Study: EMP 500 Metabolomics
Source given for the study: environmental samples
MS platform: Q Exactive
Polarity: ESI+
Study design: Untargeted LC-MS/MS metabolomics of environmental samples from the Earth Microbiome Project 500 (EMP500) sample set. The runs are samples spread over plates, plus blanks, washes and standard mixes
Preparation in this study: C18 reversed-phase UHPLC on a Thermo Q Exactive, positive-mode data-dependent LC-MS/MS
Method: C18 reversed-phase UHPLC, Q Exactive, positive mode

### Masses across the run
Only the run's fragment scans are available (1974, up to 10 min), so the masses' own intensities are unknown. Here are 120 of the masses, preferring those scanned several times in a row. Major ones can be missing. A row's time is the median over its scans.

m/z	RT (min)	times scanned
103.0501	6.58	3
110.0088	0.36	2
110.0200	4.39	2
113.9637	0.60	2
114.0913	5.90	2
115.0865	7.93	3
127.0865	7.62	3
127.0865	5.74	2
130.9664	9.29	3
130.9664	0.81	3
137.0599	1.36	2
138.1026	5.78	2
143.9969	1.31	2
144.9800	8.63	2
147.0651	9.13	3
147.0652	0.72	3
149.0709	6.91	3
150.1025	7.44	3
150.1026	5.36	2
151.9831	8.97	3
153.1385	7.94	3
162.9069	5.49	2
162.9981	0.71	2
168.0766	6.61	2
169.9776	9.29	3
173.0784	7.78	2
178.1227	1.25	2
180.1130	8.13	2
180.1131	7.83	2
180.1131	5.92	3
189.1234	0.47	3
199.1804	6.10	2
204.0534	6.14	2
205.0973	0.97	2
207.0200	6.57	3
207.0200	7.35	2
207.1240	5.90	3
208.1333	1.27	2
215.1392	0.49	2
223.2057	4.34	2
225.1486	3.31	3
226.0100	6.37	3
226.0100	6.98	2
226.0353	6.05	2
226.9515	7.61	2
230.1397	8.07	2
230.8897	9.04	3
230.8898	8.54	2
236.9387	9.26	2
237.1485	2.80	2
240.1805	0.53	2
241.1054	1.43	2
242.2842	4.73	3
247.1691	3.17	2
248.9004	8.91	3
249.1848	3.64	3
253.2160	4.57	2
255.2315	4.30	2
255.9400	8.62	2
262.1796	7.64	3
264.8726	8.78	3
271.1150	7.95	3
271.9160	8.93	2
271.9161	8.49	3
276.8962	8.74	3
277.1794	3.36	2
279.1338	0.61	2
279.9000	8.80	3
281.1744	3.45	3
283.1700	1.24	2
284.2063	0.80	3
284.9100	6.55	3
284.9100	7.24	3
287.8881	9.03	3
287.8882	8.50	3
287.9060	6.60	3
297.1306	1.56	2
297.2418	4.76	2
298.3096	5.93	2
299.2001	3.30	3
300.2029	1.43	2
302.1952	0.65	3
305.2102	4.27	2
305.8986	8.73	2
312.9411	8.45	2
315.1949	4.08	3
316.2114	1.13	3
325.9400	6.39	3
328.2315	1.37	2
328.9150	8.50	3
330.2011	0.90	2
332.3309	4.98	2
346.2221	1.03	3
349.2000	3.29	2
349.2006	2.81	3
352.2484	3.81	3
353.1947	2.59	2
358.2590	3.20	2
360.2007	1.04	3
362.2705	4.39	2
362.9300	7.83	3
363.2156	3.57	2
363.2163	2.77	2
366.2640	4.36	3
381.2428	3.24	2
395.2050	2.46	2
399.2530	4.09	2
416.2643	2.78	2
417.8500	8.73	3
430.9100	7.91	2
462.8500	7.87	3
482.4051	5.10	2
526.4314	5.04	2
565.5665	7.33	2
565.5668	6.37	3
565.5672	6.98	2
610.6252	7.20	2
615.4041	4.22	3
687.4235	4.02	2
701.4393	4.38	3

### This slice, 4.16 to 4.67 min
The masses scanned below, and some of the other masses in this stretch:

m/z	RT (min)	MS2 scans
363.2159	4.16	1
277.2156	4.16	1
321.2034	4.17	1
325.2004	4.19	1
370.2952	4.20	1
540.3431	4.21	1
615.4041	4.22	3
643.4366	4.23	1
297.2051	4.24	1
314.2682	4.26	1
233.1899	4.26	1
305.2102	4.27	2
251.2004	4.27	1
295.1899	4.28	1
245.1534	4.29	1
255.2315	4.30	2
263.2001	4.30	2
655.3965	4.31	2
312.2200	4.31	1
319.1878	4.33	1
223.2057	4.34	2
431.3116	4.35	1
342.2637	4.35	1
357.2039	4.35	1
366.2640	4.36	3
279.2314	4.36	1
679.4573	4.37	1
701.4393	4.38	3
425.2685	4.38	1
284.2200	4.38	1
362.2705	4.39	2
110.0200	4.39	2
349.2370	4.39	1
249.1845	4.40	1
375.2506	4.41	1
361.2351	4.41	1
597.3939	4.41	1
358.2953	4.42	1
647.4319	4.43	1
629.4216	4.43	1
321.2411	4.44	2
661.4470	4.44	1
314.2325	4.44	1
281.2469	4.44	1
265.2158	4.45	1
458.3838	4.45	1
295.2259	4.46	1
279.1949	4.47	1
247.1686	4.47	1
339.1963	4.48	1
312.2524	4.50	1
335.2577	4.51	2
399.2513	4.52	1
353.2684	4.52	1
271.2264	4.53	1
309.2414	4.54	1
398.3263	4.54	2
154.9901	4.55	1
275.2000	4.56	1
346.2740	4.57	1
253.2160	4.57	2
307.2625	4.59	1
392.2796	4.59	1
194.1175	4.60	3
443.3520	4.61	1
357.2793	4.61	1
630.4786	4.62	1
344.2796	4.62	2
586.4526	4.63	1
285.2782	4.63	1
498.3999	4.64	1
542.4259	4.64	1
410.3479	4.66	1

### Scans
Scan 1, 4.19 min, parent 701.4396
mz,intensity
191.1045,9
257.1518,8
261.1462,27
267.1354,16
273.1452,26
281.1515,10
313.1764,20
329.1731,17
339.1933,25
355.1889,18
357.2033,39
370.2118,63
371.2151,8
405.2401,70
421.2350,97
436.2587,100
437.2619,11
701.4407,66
Formula candidates: C43H56F3N4O+ 0.37.

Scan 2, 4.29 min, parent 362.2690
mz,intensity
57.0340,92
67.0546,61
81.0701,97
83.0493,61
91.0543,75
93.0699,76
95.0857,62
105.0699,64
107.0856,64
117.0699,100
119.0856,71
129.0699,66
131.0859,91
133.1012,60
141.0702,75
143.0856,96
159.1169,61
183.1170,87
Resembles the [M+NH4]+ spectrum of 7-ethenyl-1,4a,7-trimethyl-3,4,4b,5,6,9,10,10a-octahydro-2H-phenanthrene-1-carboxylic acid (C=CC1(C)C=C2CCC3C(C)(C(=O)O)CCCC3(C)C2CC1, m/z 320.2584); the precursor differs by +C2H2O. 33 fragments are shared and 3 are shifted. So [M+NH4]+ of C22H32O3. The link is tentative.
Peaks:
  183.1170 C14H15+
  159.1169 C12H15+
  143.0856 C11H11+
  133.1012 C10H13+
  131.0859 C10H11+
  129.0699 C10H9+
  119.0856 C9H11+
  117.0699 C9H9+
  107.0856 C8H11+
  105.0699 C8H9+
  95.0857 C7H11+
  93.0699 C7H9+
  91.0543 C7H7+
  83.0493 C5H7O+
  81.0701 C6H9+
  67.0546 C5H7+

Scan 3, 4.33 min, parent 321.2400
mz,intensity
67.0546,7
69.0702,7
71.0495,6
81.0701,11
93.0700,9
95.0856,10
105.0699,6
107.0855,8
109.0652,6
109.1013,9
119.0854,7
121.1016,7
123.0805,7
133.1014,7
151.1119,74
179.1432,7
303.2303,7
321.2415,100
The ion is C20H33O3+.
Peaks:
  321.2415 precursor
  303.2303 C20H31O2+ (H2O lost)
  179.1432 C12H19O+ (C8H14O2 lost)
  151.1119 C10H15O+ (C10H18O2 lost)
  133.1014 C10H13+ (C10H20O3 lost)
  123.0805 C8H11O+ (C12H22O2 lost)
  121.1016 C9H13+
  119.0854 C9H11+
  109.1013 C8H13+
  109.0652 C7H9O+
  107.0855 C8H11+
  105.0699 C8H9+
  95.0856 C7H11+
  93.0700 C7H9+
  81.0701 C6H9+
  71.0495 C4H7O+
  69.0702 C5H9+
  67.0546 C5H7+

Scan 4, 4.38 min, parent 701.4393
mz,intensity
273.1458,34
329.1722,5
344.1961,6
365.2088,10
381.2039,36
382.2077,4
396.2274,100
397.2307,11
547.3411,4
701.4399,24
Formula candidates: C43H56F3N4O+ 0.36.

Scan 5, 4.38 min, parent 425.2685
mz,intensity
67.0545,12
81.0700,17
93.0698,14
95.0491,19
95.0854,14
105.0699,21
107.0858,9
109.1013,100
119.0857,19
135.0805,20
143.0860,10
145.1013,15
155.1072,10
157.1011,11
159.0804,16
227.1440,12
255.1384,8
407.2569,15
[M+H]+ of C27H36O4; a weak lead is Apo-10a(2)-fucoxanthinal, CC(C=CC=O)=CC=CC=C(C)C=CC=C(C)C(=O)CC12OC1(C)CC(O)CC2(C)C or something close to it. Likely class: Prenol lipids.
Chance of each structure for C27H36O4 [M+H]+:
  Apo-10a(2)-fucoxanthinal, CC(C=CC=O)=CC=CC=C(C)C=CC=C(C)C(=O)CC12OC1(C)CC(O)CC2(C)C 40%
  CC(C=CC=O)=CC=CC=C(C)C=CC=C(C)C(=O)CC(=O)C1(C)CC(O)CC1(C)C (in silico) 5%
  other 55%
Peaks:
  407.2569 C27H35O3+ (H2O lost)
  255.1384 C17H19O2+ (C10H18O2 lost)
  227.1440 C16H19O+ (C11H18O3 lost)
  159.0804 C11H11O+
  157.1011 C12H13+
  155.1072 C9H15O2+
  145.1013 C11H13+
  143.0860 C11H11+
  135.0805 C9H11O+
  119.0857 C9H11+
  109.1013 C8H13+
  107.0858 C8H11+
  105.0699 C8H9+
  95.0854 C7H11+
  95.0491 C6H7O+
  93.0698 C7H9+
  81.0700 C6H9+
  67.0545 C5H7+

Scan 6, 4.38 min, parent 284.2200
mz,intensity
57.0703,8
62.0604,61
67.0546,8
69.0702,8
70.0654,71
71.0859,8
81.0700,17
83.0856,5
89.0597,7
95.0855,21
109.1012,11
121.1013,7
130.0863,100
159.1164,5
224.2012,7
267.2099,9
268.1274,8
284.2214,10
Fragments with one fitting formula: 89.0597 C4H9O2+, 83.0856 C6H11+, 81.0700 C6H9+, 71.0859 C5H11+, 70.0654 C4H8N+, 69.0702 C5H9+, 67.0546 C5H7+, 62.0604 C2H8NO+, 57.0703 C4H9+. Formula candidates: C16H30NO3+ 0.31.

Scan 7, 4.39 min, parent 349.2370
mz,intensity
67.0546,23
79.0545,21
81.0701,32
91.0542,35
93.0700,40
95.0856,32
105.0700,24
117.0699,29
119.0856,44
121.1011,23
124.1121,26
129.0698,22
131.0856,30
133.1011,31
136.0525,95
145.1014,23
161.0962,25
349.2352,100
The ion is C21H33O4+. A better scan would help confirm this.
Peaks:
  349.2352 precursor
  161.0962 C11H13O+ (C10H20O3 lost)
  145.1014 C11H13+
  136.0525 C8H8O2+•
  133.1011 C10H13+
  131.0856 C10H11+
  129.0698 C10H9+
  121.1011 C9H13+
  119.0856 C9H11+
  117.0699 C9H9+
  105.0700 C8H9+
  95.0856 C7H11+
  93.0700 C7H9+
  91.0542 C7H7+
  81.0701 C6H9+
  79.0545 C6H7+
  67.0546 C5H7+

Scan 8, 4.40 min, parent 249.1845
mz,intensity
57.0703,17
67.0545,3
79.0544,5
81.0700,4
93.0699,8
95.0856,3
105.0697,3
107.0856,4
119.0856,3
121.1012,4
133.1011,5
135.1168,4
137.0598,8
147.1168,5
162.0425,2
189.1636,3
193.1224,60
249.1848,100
The ion is C16H25O2+.
Peaks:
  249.1848 precursor
  193.1224 C12H17O2+ (C4H8 lost)
  189.1636 C14H21+ (C2H4O2 lost)
  147.1168 C11H15+ (C5H10O2 lost)
  137.0598 C8H9O2+ (C8H16 lost)
  135.1168 C10H15+ (C6H10O2 lost)
  133.1011 C10H13+ (C6H12O2 lost)
  121.1012 C9H13+ (C7H12O2 lost)
  119.0856 C9H11+ (C7H14O2 lost)
  107.0856 C8H11+ (C8H14O2 lost)
  105.0697 C8H9+ (C8H16O2 lost)
  95.0856 C7H11+ (C9H14O2 lost)
  93.0699 C7H9+ (C9H16O2 lost)
  81.0700 C6H9+ (C10H16O2 lost)
  79.0544 C6H7+ (C10H18O2 lost)
  67.0545 C5H7+ (C11H18O2 lost)
  57.0703 C4H9+ (C12H16O2 lost)

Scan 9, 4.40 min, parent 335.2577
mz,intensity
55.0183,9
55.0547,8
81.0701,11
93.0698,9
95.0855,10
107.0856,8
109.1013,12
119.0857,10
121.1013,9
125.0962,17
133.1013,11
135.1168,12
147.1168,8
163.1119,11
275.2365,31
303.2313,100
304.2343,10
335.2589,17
The ion is C21H35O3+.
Peaks:
  335.2589 precursor
  303.2313 C20H31O2+ (CH4O lost)
  275.2365 C19H31O+ (C2H4O2 lost)
  163.1119 C11H15O+ (C10H20O2 lost)
  147.1168 C11H15+ (C10H20O3 lost)
  135.1168 C10H15+
  133.1013 C10H13+
  125.0962 C8H13O+
  121.1013 C9H13+
  119.0857 C9H11+
  109.1013 C8H13+
  107.0856 C8H11+
  95.0855 C7H11+
  93.0698 C7H9+
  81.0701 C6H9+
  55.0547 C4H7+
  55.0183 C3H3O+

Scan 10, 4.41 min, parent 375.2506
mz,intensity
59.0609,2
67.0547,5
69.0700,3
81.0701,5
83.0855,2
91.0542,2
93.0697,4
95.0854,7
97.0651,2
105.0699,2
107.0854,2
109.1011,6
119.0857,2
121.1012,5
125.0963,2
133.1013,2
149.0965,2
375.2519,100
A weak lead: FA 20:3;O2 methyl ester, C21H36O4, [M+Na]+.
Peaks:
  375.2519 precursor
  149.0965 C10H13O+
  133.1013 C10H13+
  125.0963 C8H13O+
  121.1012 C9H13+
  119.0857 C9H11+
  109.1011 C8H13+
  107.0854 C8H11+
  105.0699 C8H9+
  97.0651 C6H9O+
  95.0854 C7H11+
  93.0697 C7H9+
  91.0542 C7H7+
  83.0855 C6H11+
  81.0701 C6H9+
  69.0700 C5H9+
  67.0547 C5H7+

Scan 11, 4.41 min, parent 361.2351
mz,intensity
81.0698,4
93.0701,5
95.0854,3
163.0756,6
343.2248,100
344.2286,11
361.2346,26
Ion C20H34NaO4+, likely [M+Na]+ of C20H34O4; structure open.
Peaks:
  361.2346 precursor
  343.2248 C20H32NaO3+ (H2O lost)
  163.0756 C10H11O2+
  93.0701 C7H9+
  81.0698 C6H9+

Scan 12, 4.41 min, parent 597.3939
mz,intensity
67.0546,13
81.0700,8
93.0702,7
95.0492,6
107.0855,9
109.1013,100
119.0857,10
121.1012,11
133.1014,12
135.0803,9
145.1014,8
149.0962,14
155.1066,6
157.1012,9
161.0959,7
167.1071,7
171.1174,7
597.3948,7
The ion is C40H53O4+.
Peaks:
  597.3948 precursor
  171.1174 C13H15+
  167.1071 C10H15O2+
  161.0959 C11H13O+
  157.1012 C12H13+
  155.1066 C9H15O2+
  149.0962 C10H13O+
  145.1014 C11H13+
  135.0803 C9H11O+
  133.1014 C10H13+
  121.1012 C9H13+
  119.0857 C9H11+
  109.1013 C8H13+
  107.0855 C8H11+
  95.0492 C6H7O+
  93.0702 C7H9+
  81.0700 C6H9+
  67.0546 C5H7+

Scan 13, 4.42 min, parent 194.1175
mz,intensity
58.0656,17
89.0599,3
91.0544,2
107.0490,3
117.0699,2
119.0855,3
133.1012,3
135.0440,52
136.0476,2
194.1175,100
The ion is C11H16NO2+.
Peaks:
  194.1175 precursor
  135.0440 C8H7O2+ (C3H9N lost)
  133.1012 C10H13+ (CH3NO2 lost)
  119.0855 C9H11+ (C2H5NO2 lost)
  107.0490 C7H7O+ (C4H9NO lost)
  91.0544 C7H7+ (C4H9NO2 lost)
  58.0656 C3H8N+ (C8H8O2 lost)

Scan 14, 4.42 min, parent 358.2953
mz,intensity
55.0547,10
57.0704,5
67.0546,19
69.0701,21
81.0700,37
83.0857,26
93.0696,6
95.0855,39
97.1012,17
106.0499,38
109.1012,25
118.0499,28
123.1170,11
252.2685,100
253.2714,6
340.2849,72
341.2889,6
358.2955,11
The ion is C20H40NO4+.
Peaks:
  358.2955 precursor
  340.2849 C20H38NO3+ (H2O lost)
  252.2685 C17H34N+ (C3H6O4 lost)
  123.1170 C9H15+
  118.0499 C4H8NO3+
  109.1012 C8H13+
  106.0499 C3H8NO3+
  97.1012 C7H13+
  95.0855 C7H11+
  93.0696 C7H9+
  83.0857 C6H11+
  81.0700 C6H9+
  69.0701 C5H9+
  67.0546 C5H7+
  57.0704 C4H9+
  55.0547 C4H7+

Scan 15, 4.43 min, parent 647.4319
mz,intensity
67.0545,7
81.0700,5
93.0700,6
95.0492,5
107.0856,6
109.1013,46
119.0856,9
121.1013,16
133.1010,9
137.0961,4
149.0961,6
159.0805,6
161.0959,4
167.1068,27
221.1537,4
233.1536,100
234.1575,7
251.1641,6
The ion is C41H59O6+. Likely class: Prenol lipids.
Peaks:
  251.1641 C15H23O3+
  233.1536 C15H21O2+
  221.1537 C14H21O2+
  167.1068 C10H15O2+
  161.0959 C11H13O+
  159.0805 C11H11O+
  149.0961 C10H13O+
  137.0961 C9H13O+
  133.1010 C10H13+
  121.1013 C9H13+
  119.0856 C9H11+
  109.1013 C8H13+
  107.0856 C8H11+
  95.0492 C6H7O+
  93.0700 C7H9+
  81.0700 C6H9+
  67.0545 C5H7+

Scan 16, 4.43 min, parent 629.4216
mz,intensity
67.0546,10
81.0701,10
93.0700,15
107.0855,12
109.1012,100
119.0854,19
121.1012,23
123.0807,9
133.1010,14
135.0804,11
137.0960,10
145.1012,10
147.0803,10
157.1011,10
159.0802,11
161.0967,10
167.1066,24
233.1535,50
Ion C41H57O5+, likely [M+H]+ of C41H56O5; structure open.
Peaks:
  233.1535 C15H21O2+
  167.1066 C10H15O2+
  161.0967 C11H13O+
  159.0802 C11H11O+
  157.1011 C12H13+
  147.0803 C10H11O+
  145.1012 C11H13+
  137.0960 C9H13O+
  135.0804 C9H11O+
  133.1010 C10H13+
  123.0807 C8H11O+
  121.1012 C9H13+
  119.0854 C9H11+
  109.1012 C8H13+
  107.0855 C8H11+
  93.0700 C7H9+
  81.0701 C6H9+
  67.0546 C5H7+

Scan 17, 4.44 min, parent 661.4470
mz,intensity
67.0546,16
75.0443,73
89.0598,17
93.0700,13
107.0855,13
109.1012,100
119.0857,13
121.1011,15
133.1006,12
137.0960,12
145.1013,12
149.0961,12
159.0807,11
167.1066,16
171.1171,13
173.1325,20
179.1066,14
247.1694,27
Ion C42H61O6+, likely [M+H]+ of C42H60O6; structure open.
Chance of each structure for C42H60O6 [M+H]+:
  CC(=O)OC1CC(C)(C)C(=CCC(C)=CC=CC(C)=CC=CC=C(C)C=CC=C(C)C(=O)CC23OC2(C)CC(O)CC3(C)C)C(C)(O)C1 26%
  CCOOC1CC(C)(C)C(=C=CC(C)=CC=CC(C)=CC=CC=C(C)C=CC=C(C)C(=O)CC23OC2(C)CC(O)CC3(C)C)C(C)(O)C1 3%
  other 71%
Peaks:
  247.1694 C16H23O2+
  179.1066 C11H15O2+
  173.1325 C13H17+
  171.1171 C13H15+
  167.1066 C10H15O2+
  159.0807 C11H11O+
  149.0961 C10H13O+
  145.1013 C11H13+
  137.0960 C9H13O+
  133.1006 C10H13+
  121.1011 C9H13+
  119.0857 C9H11+
  109.1012 C8H13+
  107.0855 C8H11+
  93.0700 C7H9+
  75.0443 C3H7O2+
  67.0546 C5H7+

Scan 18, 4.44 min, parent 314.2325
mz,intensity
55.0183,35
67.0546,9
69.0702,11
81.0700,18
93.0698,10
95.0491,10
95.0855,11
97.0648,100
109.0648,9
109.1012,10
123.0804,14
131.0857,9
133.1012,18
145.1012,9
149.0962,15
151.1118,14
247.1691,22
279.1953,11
Ion C17H32NO4+, likely [M+NH4]+ of C17H28O4; structure open.
Peaks:
  279.1953 C17H27O3+ (H2O + NH3 lost)
  247.1691 C16H23O2+
  151.1118 C10H15O+ (C7H17NO3 lost)
  149.0962 C10H13O+
  145.1012 C11H13+
  133.1012 C10H13+
  131.0857 C10H11+
  123.0804 C8H11O+ (C9H21NO3 lost)
  109.1012 C8H13+
  109.0648 C7H9O+
  97.0648 C6H9O+
  95.0855 C7H11+
  95.0491 C6H7O+
  93.0698 C7H9+
  81.0700 C6H9+
  69.0702 C5H9+
  67.0546 C5H7+
  55.0183 C3H3O+

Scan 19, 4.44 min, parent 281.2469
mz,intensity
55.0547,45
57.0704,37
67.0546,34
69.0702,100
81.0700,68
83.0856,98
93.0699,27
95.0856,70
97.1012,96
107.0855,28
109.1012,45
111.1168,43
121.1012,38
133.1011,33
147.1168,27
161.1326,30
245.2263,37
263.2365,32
The ion is C18H33O2+.
Peaks:
  263.2365 C18H31O+ (H2O lost)
  245.2263 C18H29+ (2 H2O lost)
  147.1168 C11H15+
  133.1011 C10H13+
  121.1012 C9H13+ (C9H20O2 lost)
  111.1168 C8H15+ (C10H18O2 lost)
  109.1012 C8H13+ (C10H20O2 lost)
  107.0855 C8H11+ (C10H22O2 lost)
  97.1012 C7H13+ (C11H20O2 lost)
  95.0856 C7H11+ (C11H22O2 lost)
  93.0699 C7H9+ (C11H24O2 lost)
  83.0856 C6H11+ (C12H22O2 lost)
  81.0700 C6H9+
  69.0702 C5H9+
  67.0546 C5H7+
  57.0704 C4H9+
  55.0547 C4H7+

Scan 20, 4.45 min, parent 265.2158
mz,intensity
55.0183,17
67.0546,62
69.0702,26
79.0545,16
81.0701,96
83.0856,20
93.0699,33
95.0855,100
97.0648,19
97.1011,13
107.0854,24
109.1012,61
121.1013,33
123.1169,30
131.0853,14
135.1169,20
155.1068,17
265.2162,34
The ion is C17H29O2+.
Peaks:
  265.2162 precursor
  155.1068 C9H15O2+ (C8H14 lost)
  135.1169 C10H15+ (C7H14O2 lost)
  131.0853 C10H11+
  123.1169 C9H15+ (C8H14O2 lost)
  121.1013 C9H13+ (C8H16O2 lost)
  109.1012 C8H13+ (C9H16O2 lost)
  107.0854 C8H11+ (C9H18O2 lost)
  97.1011 C7H13+ (C10H16O2 lost)
  97.0648 C6H9O+ (C11H20O lost)
  95.0855 C7H11+ (C10H18O2 lost)
  93.0699 C7H9+ (C10H20O2 lost)
  83.0856 C6H11+ (C11H18O2 lost)
  81.0701 C6H9+ (C11H20O2 lost)
  79.0545 C6H7+ (C11H22O2 lost)
  69.0702 C5H9+ (C12H20O2 lost)
  67.0546 C5H7+ (C12H22O2 lost)
  55.0183 C3H3O+

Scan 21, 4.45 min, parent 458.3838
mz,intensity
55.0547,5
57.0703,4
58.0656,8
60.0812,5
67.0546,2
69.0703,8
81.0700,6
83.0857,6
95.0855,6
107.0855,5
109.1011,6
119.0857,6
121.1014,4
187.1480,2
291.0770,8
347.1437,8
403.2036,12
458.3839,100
Best ion formula, uncertain: C26H52NO5+. A better scan would help confirm this.
Peaks:
  458.3839 precursor
  187.1480 C14H19+
  121.1014 C9H13+
  119.0857 C9H11+
  109.1011 C8H13+
  107.0855 C8H11+
  95.0855 C7H11+
  83.0857 C6H11+
  81.0700 C6H9+
  69.0703 C5H9+
  67.0546 C5H7+
  60.0812 C3H10N+
  58.0656 C3H8N+
  57.0703 C4H9+
  55.0547 C4H7+

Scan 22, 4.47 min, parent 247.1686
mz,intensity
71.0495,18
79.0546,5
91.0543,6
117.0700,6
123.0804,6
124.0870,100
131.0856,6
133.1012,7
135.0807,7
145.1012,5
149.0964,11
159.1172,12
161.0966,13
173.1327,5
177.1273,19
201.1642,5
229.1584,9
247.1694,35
The ion is C16H23O2+.

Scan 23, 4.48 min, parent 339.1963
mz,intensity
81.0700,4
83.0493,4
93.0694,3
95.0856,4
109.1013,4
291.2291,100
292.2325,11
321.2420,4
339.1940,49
Best ion formula, uncertain: C22H27O3+. A better scan would help confirm this. Much of the strong signal is not assigned to this ion.

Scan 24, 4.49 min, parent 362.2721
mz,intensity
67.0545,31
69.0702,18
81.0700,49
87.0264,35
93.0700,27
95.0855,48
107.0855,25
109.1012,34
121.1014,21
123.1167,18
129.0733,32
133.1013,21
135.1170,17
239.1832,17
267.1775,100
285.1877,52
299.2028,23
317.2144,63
Ion C19H40NO3S+, likely [M+NH4]+ of C19H36O3S; structure open.
Peaks:
  317.2144 C17H33O3S+ (C2H7N lost)
  299.2028 C17H31O2S+
  285.1877 C16H29O2S+
  267.1775 C16H27OS+
  135.1170 C10H15+
  133.1013 C10H13+
  129.0733 C7H13S+
  123.1167 C9H15+
  121.1014 C9H13+
  109.1012 C8H13+
  107.0855 C8H11+
  95.0855 C7H11+
  93.0700 C7H9+
  87.0264 C4H7S+
  81.0700 C6H9+
  69.0702 C5H9+
  67.0545 C5H7+

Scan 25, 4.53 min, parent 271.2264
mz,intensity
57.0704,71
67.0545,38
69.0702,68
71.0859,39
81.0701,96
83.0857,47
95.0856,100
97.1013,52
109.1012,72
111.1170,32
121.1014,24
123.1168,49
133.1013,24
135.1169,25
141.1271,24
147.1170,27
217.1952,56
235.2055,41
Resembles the [M+H]+ spectrum of Neodihydroprotolichesterinic acid (CC1C(=O)OC(CCCCCCCCCC(C)(C)C)C1C(=O)O, m/z 327.2530); the precursor differs by -C3H4O. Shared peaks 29, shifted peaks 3. Ion C16H31O3+, neutral C16H30O3. The formula is firmer than the structure.
Peaks:
  235.2055 C16H27O+ (2 H2O lost)
  217.1952 C16H25+ (3 H2O lost)
  147.1170 C11H15+
  135.1169 C10H15+
  133.1013 C10H13+
  123.1168 C9H15+ (C7H16O3 lost)
  121.1014 C9H13+
  111.1170 C8H15+ (C8H16O3 lost)
  109.1012 C8H13+ (C8H18O3 lost)
  97.1013 C7H13+ (C9H18O3 lost)
  95.0856 C7H11+ (C9H20O3 lost)
  83.0857 C6H11+ (C10H20O3 lost)
  81.0701 C6H9+ (C10H22O3 lost)
  71.0859 C5H11+
  69.0702 C5H9+
  67.0545 C5H7+
  57.0704 C4H9+

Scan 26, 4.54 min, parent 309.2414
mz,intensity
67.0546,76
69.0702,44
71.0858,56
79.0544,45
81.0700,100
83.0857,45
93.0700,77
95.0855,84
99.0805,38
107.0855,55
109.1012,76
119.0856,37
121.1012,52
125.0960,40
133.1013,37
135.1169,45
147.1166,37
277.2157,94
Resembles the [M+H]+ spectrum of FA 18:2;O (m/z 297.2424); the precursor differs by +C. 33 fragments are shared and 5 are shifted. Formula C19H32O3, [M+H]+. Treat the relationship as a lead only.
Peaks:
  147.1166 C11H15+ (C8H18O3 lost)
  135.1169 C10H15+ (C9H18O3 lost)
  133.1013 C10H13+ (C9H20O3 lost)
  125.0960 C8H13O+ (C11H20O2 lost)
  121.1012 C9H13+ (C10H20O3 lost)
  119.0856 C9H11+ (C10H22O3 lost)
  109.1012 C8H13+
  107.0855 C8H11+
  99.0805 C6H11O+
  95.0855 C7H11+
  93.0700 C7H9+
  83.0857 C6H11+
  81.0700 C6H9+
  79.0544 C6H7+
  71.0858 C5H11+
  69.0702 C5H9+
  67.0546 C5H7+

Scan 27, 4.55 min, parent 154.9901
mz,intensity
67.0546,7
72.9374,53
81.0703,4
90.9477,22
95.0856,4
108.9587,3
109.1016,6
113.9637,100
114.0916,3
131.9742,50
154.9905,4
Likely inorganic or metal-containing ion.

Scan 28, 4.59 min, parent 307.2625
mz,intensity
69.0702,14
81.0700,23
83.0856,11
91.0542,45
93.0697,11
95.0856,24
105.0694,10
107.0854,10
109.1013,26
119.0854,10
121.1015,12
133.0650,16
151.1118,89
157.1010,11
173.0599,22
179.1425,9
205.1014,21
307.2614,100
The ion is C20H35O2+.
Peaks:
  307.2614 precursor
  179.1425 C12H19O+ (C8H16O lost)
  157.1010 C12H13+
  151.1118 C10H15O+ (C10H20O lost)
  133.0650 C9H9O+
  121.1015 C9H13+ (C11H22O2 lost)
  119.0854 C9H11+ (C11H24O2 lost)
  109.1013 C8H13+ (C12H22O2 lost)
  107.0854 C8H11+
  105.0694 C8H9+
  95.0856 C7H11+
  93.0697 C7H9+
  91.0542 C7H7+
  83.0856 C6H11+
  81.0700 C6H9+
  69.0702 C5H9+

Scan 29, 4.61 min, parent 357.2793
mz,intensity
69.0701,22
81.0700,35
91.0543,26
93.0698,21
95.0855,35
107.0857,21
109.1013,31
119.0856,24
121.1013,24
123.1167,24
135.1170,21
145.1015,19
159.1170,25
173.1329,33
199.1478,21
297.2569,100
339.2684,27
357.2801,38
The ion is C24H37O2+.
Peaks:
  357.2801 precursor
  339.2684 C24H35O+ (H2O lost)
  297.2569 C22H33+ (C2H4O2 lost)
  199.1478 C15H19+ (C9H18O2 lost)
  173.1329 C13H17+ (C11H20O2 lost)
  159.1170 C12H15+ (C12H22O2 lost)
  145.1015 C11H13+
  135.1170 C10H15+
  123.1167 C9H15+
  121.1013 C9H13+
  119.0856 C9H11+
  109.1013 C8H13+
  107.0857 C8H11+
  95.0855 C7H11+
  93.0698 C7H9+
  91.0543 C7H7+
  81.0700 C6H9+
  69.0701 C5H9+

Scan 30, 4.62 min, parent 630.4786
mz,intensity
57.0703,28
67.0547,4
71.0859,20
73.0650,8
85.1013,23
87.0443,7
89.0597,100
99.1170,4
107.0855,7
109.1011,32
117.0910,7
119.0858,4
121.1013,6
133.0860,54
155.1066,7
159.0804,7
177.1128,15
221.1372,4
[M+NH4]+ of C31H64O11; a weak lead is CCCCCCCCCCCOCCOCCOCCOCCOCCOCCOCCOCCOCCOCCO or something close to it.
Peaks:
  177.1128 C8H17O4+
  159.0804 C11H11O+
  155.1066 C9H15O2+
  133.0860 C6H13O3+
  121.1013 C9H13+
  119.0858 C9H11+
  117.0910 C6H13O2+
  109.1011 C8H13+
  107.0855 C8H11+
  89.0597 C4H9O2+
  87.0443 C4H7O2+
  85.1013 C6H13+
  73.0650 C4H9O+
  71.0859 C5H11+
  57.0703 C4H9+

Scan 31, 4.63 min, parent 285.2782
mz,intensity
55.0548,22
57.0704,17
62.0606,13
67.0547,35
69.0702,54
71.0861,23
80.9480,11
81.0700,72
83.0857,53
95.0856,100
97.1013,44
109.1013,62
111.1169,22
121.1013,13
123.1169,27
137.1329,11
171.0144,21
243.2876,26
The ion is C18H37O2+.
Peaks:
  137.1329 C10H17+
  123.1169 C9H15+
  121.1013 C9H13+
  111.1169 C8H15+ (C10H22O2 lost)
  109.1013 C8H13+
  97.1013 C7H13+ (C11H24O2 lost)
  95.0856 C7H11+
  83.0857 C6H11+
  81.0700 C6H9+
  71.0861 C5H11+
  69.0702 C5H9+
  67.0547 C5H7+
  57.0704 C4H9+
  55.0548 C4H7+

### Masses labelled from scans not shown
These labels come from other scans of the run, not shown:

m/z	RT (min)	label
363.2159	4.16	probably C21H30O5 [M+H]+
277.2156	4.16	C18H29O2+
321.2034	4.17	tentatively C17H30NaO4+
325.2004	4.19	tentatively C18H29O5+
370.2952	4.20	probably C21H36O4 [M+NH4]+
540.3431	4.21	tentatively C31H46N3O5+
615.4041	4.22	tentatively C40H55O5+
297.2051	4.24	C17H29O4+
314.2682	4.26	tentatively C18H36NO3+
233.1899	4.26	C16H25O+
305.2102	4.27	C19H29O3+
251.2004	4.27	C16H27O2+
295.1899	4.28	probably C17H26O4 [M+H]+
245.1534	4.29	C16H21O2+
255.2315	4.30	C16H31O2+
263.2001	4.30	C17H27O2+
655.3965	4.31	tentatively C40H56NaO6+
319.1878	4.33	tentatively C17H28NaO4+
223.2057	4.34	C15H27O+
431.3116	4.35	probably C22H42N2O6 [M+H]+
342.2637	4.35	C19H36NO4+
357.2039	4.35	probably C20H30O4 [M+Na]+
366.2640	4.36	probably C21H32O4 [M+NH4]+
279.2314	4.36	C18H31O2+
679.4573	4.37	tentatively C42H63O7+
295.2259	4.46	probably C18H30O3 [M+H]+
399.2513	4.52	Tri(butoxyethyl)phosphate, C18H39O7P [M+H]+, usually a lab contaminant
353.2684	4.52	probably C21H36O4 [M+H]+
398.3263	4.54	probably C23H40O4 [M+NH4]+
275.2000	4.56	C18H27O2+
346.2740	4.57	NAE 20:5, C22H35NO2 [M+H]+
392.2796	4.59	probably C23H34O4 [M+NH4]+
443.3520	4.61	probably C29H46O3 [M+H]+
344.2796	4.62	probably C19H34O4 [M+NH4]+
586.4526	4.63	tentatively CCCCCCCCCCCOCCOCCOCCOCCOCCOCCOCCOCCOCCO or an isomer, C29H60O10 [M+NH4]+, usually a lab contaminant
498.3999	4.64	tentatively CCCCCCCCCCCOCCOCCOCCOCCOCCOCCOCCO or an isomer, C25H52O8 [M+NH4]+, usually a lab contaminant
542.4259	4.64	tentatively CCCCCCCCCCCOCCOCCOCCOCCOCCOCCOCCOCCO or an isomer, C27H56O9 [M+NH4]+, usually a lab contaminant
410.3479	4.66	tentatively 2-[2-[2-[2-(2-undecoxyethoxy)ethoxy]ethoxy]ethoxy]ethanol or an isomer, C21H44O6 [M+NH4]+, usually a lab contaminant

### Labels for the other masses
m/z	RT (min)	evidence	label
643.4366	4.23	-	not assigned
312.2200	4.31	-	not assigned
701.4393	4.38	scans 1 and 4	not assigned
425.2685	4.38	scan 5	tentatively Apo-10a(2)-fucoxanthinal or an isomer, C27H36O4 [M+H]+
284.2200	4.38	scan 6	not assigned
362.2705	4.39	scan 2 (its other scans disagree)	probably C22H32O3 [M+NH4]+
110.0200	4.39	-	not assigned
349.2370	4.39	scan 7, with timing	probably [M+H]+ of the molecule that gives 366.2640 (C21H32O4)
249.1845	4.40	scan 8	C16H25O2+
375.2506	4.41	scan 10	tentatively FA 20:3;O2 methyl ester, C21H36O4 [M+Na]+
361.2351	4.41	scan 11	probably C20H34O4 [M+Na]+
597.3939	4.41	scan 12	C40H53O4+
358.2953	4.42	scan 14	C20H40NO4+
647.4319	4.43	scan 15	C41H59O6+
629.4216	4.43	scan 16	probably C41H56O5 [M+H]+
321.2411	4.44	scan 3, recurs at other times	C20H33O3+ (perhaps background, or a peak's tail)
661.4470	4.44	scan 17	probably C42H60O6 [M+H]+
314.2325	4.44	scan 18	probably C17H28O4 [M+NH4]+
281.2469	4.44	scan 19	C18H33O2+
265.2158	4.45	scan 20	C17H29O2+
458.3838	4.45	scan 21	tentatively C26H52NO5+
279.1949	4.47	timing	probably [M+H-H2O]+ of the molecule that gives 314.2325 (C17H28O4)
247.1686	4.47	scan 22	probably C16H23O2+
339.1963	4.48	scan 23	tentatively C22H27O3+ (the spectrum may be mixed)
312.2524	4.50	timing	probably [M+NH4]+ of the molecule that gives 295.2259 (C18H30O3)
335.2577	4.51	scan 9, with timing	probably [M+H-H2O]+ of the molecule that gives 353.2684 (C21H36O4)
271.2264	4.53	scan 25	probably C16H30O3 [M+H]+
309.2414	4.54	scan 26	probably C19H32O3 [M+H]+
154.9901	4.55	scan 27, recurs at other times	probably an inorganic or metal-containing ion (perhaps background, or a peak's tail)
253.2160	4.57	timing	probably [M+H-H2O]+ of the molecule that gives 271.2264 (C16H30O3)
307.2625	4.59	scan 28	C20H35O2+
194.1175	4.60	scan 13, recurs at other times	C11H16NO2+ (perhaps background, or a peak's tail)
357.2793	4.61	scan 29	C24H37O2+
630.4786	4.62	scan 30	tentatively CCCCCCCCCCCOCCOCCOCCOCCOCCOCCOCCOCCOCCOCCO or an isomer, C31H64O11 [M+NH4]+, usually a lab contaminant
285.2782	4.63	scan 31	C18H37O2+

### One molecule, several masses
- At 4.36 min, 2 masses probably come from one molecule, C21H32O4: 366.2640 [M+NH4]+ and 349.2370 [M+H]+.
- At 4.44 min, 2 masses probably come from one molecule, C17H28O4: 314.2325 [M+NH4]+ and 279.1949 [M+H-H2O]+.
- At 4.46 min, 2 masses probably come from one molecule, C18H30O3: 295.2259 [M+H]+ and 312.2524 [M+NH4]+.
- At 4.52 min, 2 masses probably come from one molecule, C21H36O4: 353.2684 [M+H]+ and 335.2577 [M+H-H2O]+.
- At 4.53 min, 2 masses probably come from one molecule, C16H30O3: 271.2264 [M+H]+ and 253.2160 [M+H-H2O]+.